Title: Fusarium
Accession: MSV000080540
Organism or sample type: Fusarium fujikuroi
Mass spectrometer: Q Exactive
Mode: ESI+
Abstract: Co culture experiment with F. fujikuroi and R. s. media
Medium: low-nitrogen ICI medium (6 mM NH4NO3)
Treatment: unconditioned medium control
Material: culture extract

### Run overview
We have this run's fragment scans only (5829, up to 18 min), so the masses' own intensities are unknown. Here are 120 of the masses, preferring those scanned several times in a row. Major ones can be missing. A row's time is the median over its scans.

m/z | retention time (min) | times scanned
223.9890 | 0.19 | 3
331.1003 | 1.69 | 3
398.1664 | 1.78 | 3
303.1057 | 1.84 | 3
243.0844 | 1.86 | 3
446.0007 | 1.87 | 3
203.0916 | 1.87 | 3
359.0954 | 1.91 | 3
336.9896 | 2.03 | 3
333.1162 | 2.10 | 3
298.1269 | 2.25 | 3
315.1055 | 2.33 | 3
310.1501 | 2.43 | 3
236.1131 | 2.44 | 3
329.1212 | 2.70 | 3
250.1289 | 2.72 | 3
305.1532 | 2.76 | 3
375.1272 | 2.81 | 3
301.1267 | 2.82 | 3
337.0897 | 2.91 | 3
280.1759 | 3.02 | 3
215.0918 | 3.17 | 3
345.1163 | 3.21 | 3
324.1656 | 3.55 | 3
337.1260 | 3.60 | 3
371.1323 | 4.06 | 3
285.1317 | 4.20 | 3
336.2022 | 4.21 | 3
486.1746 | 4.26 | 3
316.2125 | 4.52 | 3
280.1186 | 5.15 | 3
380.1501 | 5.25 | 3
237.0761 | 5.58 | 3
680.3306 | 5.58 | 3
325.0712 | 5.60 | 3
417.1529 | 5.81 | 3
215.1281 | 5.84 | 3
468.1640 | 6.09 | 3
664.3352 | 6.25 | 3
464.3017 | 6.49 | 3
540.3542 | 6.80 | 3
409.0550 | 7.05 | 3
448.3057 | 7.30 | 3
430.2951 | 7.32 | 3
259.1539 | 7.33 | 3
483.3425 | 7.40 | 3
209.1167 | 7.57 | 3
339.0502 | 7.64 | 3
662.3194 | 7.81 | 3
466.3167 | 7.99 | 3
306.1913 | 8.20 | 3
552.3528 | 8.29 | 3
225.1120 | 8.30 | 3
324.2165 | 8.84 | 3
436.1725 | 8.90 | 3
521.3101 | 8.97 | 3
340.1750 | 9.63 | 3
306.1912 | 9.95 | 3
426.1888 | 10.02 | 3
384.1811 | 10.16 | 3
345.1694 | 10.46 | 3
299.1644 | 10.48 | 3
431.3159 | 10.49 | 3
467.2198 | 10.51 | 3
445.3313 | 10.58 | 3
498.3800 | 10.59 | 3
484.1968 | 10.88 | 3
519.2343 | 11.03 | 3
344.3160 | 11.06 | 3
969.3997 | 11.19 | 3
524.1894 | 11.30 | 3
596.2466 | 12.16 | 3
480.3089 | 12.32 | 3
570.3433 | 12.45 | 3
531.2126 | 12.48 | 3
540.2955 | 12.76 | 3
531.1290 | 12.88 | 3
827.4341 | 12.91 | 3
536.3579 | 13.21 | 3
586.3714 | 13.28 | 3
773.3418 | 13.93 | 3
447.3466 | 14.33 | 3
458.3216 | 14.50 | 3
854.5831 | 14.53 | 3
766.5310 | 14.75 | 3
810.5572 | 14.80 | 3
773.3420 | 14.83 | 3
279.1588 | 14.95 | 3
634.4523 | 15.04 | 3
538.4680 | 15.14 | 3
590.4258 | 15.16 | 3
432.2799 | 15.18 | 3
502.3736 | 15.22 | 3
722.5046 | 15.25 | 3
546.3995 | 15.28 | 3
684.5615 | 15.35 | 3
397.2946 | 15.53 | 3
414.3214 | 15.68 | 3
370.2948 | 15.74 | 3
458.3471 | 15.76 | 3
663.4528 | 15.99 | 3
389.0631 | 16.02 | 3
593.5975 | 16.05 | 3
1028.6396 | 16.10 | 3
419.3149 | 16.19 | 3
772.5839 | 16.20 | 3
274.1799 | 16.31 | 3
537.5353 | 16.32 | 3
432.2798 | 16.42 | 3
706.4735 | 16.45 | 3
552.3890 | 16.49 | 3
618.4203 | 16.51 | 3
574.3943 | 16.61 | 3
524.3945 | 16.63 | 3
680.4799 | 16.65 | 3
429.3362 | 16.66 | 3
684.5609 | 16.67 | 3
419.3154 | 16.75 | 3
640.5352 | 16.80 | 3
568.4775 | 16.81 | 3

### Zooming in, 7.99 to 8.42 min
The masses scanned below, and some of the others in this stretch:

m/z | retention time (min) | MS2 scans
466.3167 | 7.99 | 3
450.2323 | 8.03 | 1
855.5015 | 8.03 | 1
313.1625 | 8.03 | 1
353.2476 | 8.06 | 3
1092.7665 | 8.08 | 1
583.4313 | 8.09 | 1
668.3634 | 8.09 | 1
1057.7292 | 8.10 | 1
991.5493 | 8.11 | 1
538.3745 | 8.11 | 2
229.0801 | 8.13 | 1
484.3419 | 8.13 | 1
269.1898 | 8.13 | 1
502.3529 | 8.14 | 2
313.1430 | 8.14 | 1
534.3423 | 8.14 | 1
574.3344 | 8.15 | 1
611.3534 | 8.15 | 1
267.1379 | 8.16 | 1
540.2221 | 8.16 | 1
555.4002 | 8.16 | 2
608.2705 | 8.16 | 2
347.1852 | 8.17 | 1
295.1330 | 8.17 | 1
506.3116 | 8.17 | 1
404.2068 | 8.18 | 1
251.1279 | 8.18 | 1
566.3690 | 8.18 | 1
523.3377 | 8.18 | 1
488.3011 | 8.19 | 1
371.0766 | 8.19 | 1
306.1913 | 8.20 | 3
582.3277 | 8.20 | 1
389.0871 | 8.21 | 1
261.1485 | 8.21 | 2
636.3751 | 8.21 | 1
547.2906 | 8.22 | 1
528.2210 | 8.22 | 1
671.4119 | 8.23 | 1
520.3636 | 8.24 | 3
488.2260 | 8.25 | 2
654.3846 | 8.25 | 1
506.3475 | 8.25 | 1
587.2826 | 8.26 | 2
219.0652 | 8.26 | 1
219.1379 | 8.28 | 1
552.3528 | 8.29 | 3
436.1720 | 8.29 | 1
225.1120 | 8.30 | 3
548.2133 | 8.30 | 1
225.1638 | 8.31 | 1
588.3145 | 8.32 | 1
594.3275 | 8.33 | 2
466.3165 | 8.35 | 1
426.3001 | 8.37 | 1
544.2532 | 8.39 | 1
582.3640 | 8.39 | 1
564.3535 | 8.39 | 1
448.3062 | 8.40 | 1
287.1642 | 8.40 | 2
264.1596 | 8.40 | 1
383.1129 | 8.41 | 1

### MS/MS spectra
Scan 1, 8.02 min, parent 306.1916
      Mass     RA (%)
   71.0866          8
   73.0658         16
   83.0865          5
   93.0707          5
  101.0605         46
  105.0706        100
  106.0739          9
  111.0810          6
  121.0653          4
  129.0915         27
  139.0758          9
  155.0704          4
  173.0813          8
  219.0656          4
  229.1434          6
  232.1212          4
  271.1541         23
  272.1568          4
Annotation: Peaks explained: 271.1541 C14H23O5+, 139.0758 C8H11O2+, 129.0915 C7H13O2+, 105.0706 C8H9+, 101.0605 C5H9O2+, 73.0658 C4H9O+. Likely formula C14H24O6 ([M+NH4]+, ion C14H28NO6+). Estimated probability 0.95.

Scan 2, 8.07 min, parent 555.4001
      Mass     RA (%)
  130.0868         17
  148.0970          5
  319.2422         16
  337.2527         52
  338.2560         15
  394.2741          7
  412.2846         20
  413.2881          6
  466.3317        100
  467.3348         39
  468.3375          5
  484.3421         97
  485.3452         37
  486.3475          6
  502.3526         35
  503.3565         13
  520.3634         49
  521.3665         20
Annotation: Precursor loses H2O + NH3 to 520.3634. Assigned product ions: 520.3634 C30H50NO6+, 502.3526 C30H48NO5+, 484.3421 C30H46NO4+, 466.3317 C30H44NO3+, 148.0970 C6H14NO3+, 130.0868 C6H12NO2+. Likely formula C30H51NO7 ([M+NH4]+, ion C30H55N2O7+). Estimated probability 0.82. Likely class: Steroids and steroid derivatives.

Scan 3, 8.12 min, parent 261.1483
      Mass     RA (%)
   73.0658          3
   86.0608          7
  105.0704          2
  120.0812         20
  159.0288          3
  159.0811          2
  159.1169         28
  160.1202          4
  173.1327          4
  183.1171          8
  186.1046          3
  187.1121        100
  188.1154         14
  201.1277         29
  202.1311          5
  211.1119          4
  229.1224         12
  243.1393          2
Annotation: Assigned ions: 201.1277 C14H17O+, 187.1121 C13H15O+, 159.1169 C12H15+. Formula only (level 4): ion C16H21O3+; adduct uncertain.

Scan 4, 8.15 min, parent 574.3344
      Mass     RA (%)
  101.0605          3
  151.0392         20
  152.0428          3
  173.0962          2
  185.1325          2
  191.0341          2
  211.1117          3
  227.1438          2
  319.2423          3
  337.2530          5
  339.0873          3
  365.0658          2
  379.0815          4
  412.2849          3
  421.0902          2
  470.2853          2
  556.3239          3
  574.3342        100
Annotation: Precursor loses C6H10O5 to 412.2849. Likely formula C30H49NO8 ([M+Na]+, ion C30H49NNaO8+). This ion alone may not settle the call. Estimated probability 0.70.

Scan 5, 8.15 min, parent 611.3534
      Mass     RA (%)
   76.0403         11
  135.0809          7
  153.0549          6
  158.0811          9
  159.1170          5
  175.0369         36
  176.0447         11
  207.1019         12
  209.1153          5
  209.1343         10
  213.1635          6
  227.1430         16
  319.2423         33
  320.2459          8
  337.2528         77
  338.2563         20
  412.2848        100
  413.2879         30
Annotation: Small ions: 159.1170 C12H15+, 135.0809 C9H11O+, 76.0403 C2H6NO2+. No formula scored well. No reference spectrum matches.

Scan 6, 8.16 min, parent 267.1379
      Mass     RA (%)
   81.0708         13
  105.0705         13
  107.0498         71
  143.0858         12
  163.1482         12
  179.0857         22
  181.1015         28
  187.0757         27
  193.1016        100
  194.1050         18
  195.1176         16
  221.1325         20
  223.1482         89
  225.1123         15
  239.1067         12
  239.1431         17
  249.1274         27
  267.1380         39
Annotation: Peaks explained: 249.1274 C18H17O+, 223.1482 C17H19+, 193.1016 C15H13+, 187.0757 C12H11O2+, 181.1015 C14H13+, 107.0498 C7H7O+. Ion formula C18H19O2+; adduct and structure open. Estimated probability 1.00.

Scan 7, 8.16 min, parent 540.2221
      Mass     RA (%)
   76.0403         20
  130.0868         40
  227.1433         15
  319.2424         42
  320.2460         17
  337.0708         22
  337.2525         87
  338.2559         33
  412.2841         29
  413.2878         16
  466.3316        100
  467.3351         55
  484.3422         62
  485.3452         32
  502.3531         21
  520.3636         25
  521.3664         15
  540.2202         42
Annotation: Small ions: 130.0868 C6H12NO2+, 76.0403 C2H6NO2+. No formula scored well. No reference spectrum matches.

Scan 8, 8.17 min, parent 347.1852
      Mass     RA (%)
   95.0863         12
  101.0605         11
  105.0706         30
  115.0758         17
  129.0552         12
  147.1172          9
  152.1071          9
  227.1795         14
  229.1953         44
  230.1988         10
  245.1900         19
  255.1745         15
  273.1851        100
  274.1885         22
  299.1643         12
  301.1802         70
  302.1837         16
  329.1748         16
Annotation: Assigned product ions: 301.1802 C19H25O3+, 273.1851 C18H25O2+, 229.1953 C17H25+. Ion formula C20H27O5+; adduct and structure open. Estimated probability 0.99.

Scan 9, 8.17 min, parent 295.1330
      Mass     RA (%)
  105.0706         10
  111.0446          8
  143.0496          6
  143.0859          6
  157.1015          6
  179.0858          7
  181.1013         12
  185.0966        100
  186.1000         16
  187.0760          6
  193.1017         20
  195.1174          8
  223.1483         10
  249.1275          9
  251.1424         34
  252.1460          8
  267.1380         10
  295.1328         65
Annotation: Ion formula C19H19O3+; adduct and structure open. Estimated probability 1.00.

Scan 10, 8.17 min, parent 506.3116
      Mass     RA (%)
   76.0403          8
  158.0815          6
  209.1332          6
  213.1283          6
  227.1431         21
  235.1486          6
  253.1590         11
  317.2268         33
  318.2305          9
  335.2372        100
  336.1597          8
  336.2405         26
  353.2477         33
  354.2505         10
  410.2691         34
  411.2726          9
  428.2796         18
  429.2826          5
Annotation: Fragments: 428.2796 C26H38NO4+, 410.2691 C26H36NO3+, 353.2477 C24H33O2+, 253.1590 C18H21O+, 227.1431 C16H19O+, 76.0403 C2H6NO2+. Likely formula C28H43NO7 ([M+H]+, ion C28H44NO7+).

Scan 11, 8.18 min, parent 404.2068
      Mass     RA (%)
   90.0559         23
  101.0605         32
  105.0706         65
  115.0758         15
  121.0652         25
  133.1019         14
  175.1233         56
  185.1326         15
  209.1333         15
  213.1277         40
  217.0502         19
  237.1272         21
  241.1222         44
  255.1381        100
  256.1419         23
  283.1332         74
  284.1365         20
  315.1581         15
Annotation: Fragment formulas: 283.1332 C18H19O3+, 255.1381 C17H19O2+, 241.1222 C16H17O2+, 213.1277 C15H17O+, 105.0706 C8H9+, 101.0605 C5H9O2+. Likely formula C22H29NO6 ([M+H]+, ion C22H30NO6+). Estimated probability 0.83.

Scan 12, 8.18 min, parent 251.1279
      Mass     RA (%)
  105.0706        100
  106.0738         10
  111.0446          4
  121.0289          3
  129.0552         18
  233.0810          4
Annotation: Assigned product ions: 129.0552 C6H9O3+, 105.0706 C8H9+. Likely formula C14H18O4 ([M+H]+, ion C14H19O4+). Estimated probability 0.99.
Ranked candidates for C14H18O4 [M+H]+:
- 6-oxo-6-(2-phenylethoxy)hexanoic acid, O=C(O)CCCCC(=O)OCCc1ccccc1 (in silico) (0.10)
- phenethyl 5-hydroxy-4-oxohexanoate, CC(O)C(=O)CCC(=O)OCCc1ccccc1 (0.06)
- other (0.84)

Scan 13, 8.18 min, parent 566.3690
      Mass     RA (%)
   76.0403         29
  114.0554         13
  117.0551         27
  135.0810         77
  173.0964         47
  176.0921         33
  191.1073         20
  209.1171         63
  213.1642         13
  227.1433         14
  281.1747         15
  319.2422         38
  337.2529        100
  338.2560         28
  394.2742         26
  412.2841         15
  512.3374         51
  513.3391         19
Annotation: Precursor loses 3 H2O to 512.3374. Small ions: 135.0810 C9H11O+, 117.0551 C5H9O3+, 114.0554 C5H8NO2+, 76.0403 C2H6NO2+. No formula scored well. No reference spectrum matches.

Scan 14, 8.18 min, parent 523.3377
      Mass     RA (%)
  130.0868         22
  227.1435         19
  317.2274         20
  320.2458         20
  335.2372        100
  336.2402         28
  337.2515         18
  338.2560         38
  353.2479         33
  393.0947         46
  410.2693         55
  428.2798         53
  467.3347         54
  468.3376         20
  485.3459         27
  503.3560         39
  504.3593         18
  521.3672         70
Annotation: Comes out with scan 10, and together they fit one molecule, C28H43NO7, as [M+H]+ there and [M+NH4]+ here. The ion is then C28H47N2O7+.

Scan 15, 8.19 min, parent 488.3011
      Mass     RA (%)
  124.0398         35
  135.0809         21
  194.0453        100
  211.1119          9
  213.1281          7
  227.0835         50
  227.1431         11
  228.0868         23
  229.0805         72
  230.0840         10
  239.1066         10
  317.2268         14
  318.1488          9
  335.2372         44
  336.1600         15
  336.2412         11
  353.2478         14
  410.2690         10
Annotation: Ion formula probably C28H42NO6+. This ion alone may not settle the call. Estimated probability 0.85.

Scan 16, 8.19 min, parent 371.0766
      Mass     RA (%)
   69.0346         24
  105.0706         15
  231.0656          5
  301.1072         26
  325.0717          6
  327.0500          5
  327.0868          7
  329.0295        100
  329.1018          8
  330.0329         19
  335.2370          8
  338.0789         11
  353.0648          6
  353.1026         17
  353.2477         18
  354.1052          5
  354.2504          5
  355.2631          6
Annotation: Ion formula C19H15O8+; adduct and structure open. This ion alone may not settle the call. Estimated probability 0.94.

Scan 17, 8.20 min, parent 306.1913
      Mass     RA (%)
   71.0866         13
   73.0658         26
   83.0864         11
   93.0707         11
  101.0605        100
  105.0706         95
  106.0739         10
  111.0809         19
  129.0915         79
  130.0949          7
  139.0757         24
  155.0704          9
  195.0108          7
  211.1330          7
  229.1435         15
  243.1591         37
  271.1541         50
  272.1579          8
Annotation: Fragments: 271.1541 C14H23O5+, 129.0915 C7H13O2+, 105.0706 C8H9+, 101.0605 C5H9O2+. Likely formula C14H24O6 ([M+NH4]+, ion C14H28NO6+). Estimated probability 0.97.

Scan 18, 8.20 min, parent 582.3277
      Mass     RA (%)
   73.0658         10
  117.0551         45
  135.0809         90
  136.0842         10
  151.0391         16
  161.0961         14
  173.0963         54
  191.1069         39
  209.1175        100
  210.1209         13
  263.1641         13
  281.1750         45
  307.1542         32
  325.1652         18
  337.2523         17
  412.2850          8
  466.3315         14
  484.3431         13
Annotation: Fragments: 209.1175 C12H17O3+, 173.0963 C12H13O+, 135.0809 C9H11O+. Likely formula C30H44O10 ([M+NH4]+, ion C30H48NO10+). Estimated probability 0.95.

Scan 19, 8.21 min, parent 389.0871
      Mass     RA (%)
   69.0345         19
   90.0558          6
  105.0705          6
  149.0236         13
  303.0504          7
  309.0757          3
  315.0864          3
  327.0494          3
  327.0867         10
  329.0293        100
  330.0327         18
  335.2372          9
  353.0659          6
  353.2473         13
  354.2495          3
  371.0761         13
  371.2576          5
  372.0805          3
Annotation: Assigned ions: 371.0761 C19H15O8+, 329.0293 C16H9O8+, 149.0236 C8H5O3+, 69.0345 C4H5O+. Likely formula C19H16O9 ([M+H]+, ion C19H17O9+). Estimated probability 0.99.

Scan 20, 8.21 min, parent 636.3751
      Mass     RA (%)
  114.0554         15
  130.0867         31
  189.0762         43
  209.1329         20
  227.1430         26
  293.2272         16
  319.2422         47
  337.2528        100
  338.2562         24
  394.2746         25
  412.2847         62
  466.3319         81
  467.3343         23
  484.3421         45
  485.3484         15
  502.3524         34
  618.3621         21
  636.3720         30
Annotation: Ion formula probably C34H54NO10+. This ion alone may not settle the call. Estimated probability 0.85.

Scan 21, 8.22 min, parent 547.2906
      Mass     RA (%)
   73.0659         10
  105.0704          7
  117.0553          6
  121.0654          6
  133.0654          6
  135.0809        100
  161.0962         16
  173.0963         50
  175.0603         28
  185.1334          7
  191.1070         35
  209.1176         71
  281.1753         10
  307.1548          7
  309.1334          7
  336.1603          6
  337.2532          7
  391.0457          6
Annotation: Appears at about the same time as scan 18, and the two masses fit one molecule, C30H44O10, as [M+NH4]+ there and [M+H-H2O]+ here. That would make the ion C30H43O9+.

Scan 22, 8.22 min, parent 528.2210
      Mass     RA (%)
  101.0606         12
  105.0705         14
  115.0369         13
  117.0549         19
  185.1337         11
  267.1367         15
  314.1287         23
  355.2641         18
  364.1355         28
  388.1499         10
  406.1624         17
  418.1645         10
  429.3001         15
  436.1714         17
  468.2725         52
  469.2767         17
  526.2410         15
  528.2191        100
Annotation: Small ions: 117.0549 C5H9O3+, 105.0705 C8H9+, 101.0606 C5H9O2+. No formula scored well. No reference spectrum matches.

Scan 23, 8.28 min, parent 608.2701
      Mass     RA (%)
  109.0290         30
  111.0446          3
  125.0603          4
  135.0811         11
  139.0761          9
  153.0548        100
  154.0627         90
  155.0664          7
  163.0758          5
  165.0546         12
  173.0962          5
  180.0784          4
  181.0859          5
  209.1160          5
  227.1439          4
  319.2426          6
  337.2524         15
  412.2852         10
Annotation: Candidate ion formulas, none certain: C30H42NO12+, score 0.59. Assuming C30H42NO12+: fragment formulas: 412.2852 C26H38NO3+, 337.2524 C24H33O+, 165.0546 C9H9O3+, 153.0548 C8H9O3+, 135.0811 C9H11O+, 109.0290 C6H5O2+. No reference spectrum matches.

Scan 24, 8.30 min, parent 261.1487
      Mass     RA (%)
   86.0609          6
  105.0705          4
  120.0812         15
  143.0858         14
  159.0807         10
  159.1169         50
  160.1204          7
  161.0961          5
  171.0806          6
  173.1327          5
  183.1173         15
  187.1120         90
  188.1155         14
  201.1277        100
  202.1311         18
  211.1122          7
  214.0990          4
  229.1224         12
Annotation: Peaks explained: 201.1277 C14H17O+, 187.1120 C13H15O+, 183.1173 C14H15+, 159.1169 C12H15+. Formula only (level 4): ion C16H21O3+; adduct uncertain.

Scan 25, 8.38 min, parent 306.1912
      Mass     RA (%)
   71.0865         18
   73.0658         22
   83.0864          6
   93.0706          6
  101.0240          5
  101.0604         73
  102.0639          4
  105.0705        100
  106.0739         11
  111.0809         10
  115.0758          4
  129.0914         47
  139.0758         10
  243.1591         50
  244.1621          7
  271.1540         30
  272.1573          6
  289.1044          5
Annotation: Assigned ions: 243.1591 C13H23O4+, 129.0914 C7H13O2+, 105.0705 C8H9+, 101.0604 C5H9O2+. Likely formula C14H24O6 ([M+NH4]+, ion C14H28NO6+). Estimated probability 0.97.

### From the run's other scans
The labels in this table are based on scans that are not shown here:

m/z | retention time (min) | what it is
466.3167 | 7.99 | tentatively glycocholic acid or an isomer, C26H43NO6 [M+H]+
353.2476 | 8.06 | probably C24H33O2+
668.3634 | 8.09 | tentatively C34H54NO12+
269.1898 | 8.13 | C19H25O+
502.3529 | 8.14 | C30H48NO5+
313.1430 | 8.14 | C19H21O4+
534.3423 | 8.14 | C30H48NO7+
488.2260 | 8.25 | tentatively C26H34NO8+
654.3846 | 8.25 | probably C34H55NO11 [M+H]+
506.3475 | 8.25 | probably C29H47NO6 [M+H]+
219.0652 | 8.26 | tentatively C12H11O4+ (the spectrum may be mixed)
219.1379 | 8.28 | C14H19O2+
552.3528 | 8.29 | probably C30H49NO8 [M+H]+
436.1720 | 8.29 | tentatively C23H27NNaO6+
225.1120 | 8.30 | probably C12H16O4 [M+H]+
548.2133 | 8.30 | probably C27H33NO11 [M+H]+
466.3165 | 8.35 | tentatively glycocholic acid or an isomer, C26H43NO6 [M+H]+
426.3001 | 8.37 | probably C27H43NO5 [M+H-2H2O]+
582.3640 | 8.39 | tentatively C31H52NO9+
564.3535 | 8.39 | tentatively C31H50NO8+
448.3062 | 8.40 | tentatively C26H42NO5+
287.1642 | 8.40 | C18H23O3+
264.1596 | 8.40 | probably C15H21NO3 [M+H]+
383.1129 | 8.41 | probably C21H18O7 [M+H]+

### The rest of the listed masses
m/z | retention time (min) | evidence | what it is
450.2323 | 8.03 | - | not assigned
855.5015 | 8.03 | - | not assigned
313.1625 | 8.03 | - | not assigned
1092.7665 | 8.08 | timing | probably [2M+NH4]+ of the molecule that gives 555.4002 (C30H51NO7)
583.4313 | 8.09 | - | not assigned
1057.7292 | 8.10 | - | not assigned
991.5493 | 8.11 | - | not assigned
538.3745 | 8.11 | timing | probably [M+H]+ of the molecule that gives 555.4002 (C30H51NO7)
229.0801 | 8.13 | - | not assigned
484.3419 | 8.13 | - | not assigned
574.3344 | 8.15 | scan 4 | probably C30H49NO8 [M+Na]+
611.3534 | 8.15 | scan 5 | not assigned
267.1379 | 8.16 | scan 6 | C18H19O2+
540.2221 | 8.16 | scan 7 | not assigned
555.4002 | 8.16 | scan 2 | probably C30H51NO7 [M+NH4]+
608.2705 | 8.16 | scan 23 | not assigned
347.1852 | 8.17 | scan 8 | C20H27O5+
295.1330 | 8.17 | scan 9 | C19H19O3+
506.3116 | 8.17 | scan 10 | probably C28H43NO7 [M+H]+
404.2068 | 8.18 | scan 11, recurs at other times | probably C22H29NO6 [M+H]+ (perhaps background, or a peak's tail)
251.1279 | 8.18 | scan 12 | probably C14H18O4 [M+H]+
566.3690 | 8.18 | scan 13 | not assigned
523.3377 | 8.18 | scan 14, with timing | probably [M+NH4]+ of the molecule that gives 506.3116 (C28H43NO7)
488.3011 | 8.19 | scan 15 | tentatively C28H42NO6+
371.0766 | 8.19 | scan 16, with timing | probably [M+H-H2O]+ of the molecule that gives 389.0871 (C19H16O9)
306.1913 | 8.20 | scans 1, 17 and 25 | probably C14H24O6 [M+NH4]+
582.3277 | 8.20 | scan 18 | probably C30H44O10 [M+NH4]+
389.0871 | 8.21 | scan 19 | probably C19H16O9 [M+H]+
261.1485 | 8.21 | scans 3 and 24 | C16H21O3+
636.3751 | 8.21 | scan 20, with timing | probably [M+H-H2O]+ of the molecule that gives 654.3846 (C34H55NO11)
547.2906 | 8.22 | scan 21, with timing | probably [M+H-H2O]+ of the molecule that gives 582.3277 (C30H44O10)
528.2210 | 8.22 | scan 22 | not assigned
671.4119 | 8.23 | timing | probably [M+NH4]+ of the molecule that gives 654.3846 (C34H55NO11)
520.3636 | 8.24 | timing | probably [M+H-H2O]+ of the molecule that gives 555.4002 (C30H51NO7)
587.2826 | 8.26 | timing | probably [M+Na]+ of the molecule that gives 582.3277 (C30H44O10)
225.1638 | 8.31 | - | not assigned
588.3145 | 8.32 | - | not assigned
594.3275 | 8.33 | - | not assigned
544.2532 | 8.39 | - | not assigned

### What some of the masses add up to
- At 8.16 min, 4 masses probably come from one molecule, C30H51NO7: 555.4002 [M+NH4]+, 538.3745 [M+H]+, 520.3636 [M+H-H2O]+ and 1092.7665 [2M+NH4]+.
- At 8.17 min, 2 masses probably come from one molecule, C28H43NO7: 506.3116 [M+H]+ and 523.3377 [M+NH4]+.
- At 8.20 min, 3 masses probably come from one molecule, C30H44O10: 582.3277 [M+NH4]+, 587.2826 [M+Na]+ and 547.2906 [M+H-H2O]+.
- At 8.21 min, 2 masses probably come from one molecule, C19H16O9: 389.0871 [M+H]+ and 371.0766 [M+H-H2O]+.
- At 8.25 min, 3 masses probably come from one molecule, C34H55NO11: 654.3846 [M+H]+, 671.4119 [M+NH4]+ and 636.3751 [M+H-H2O]+.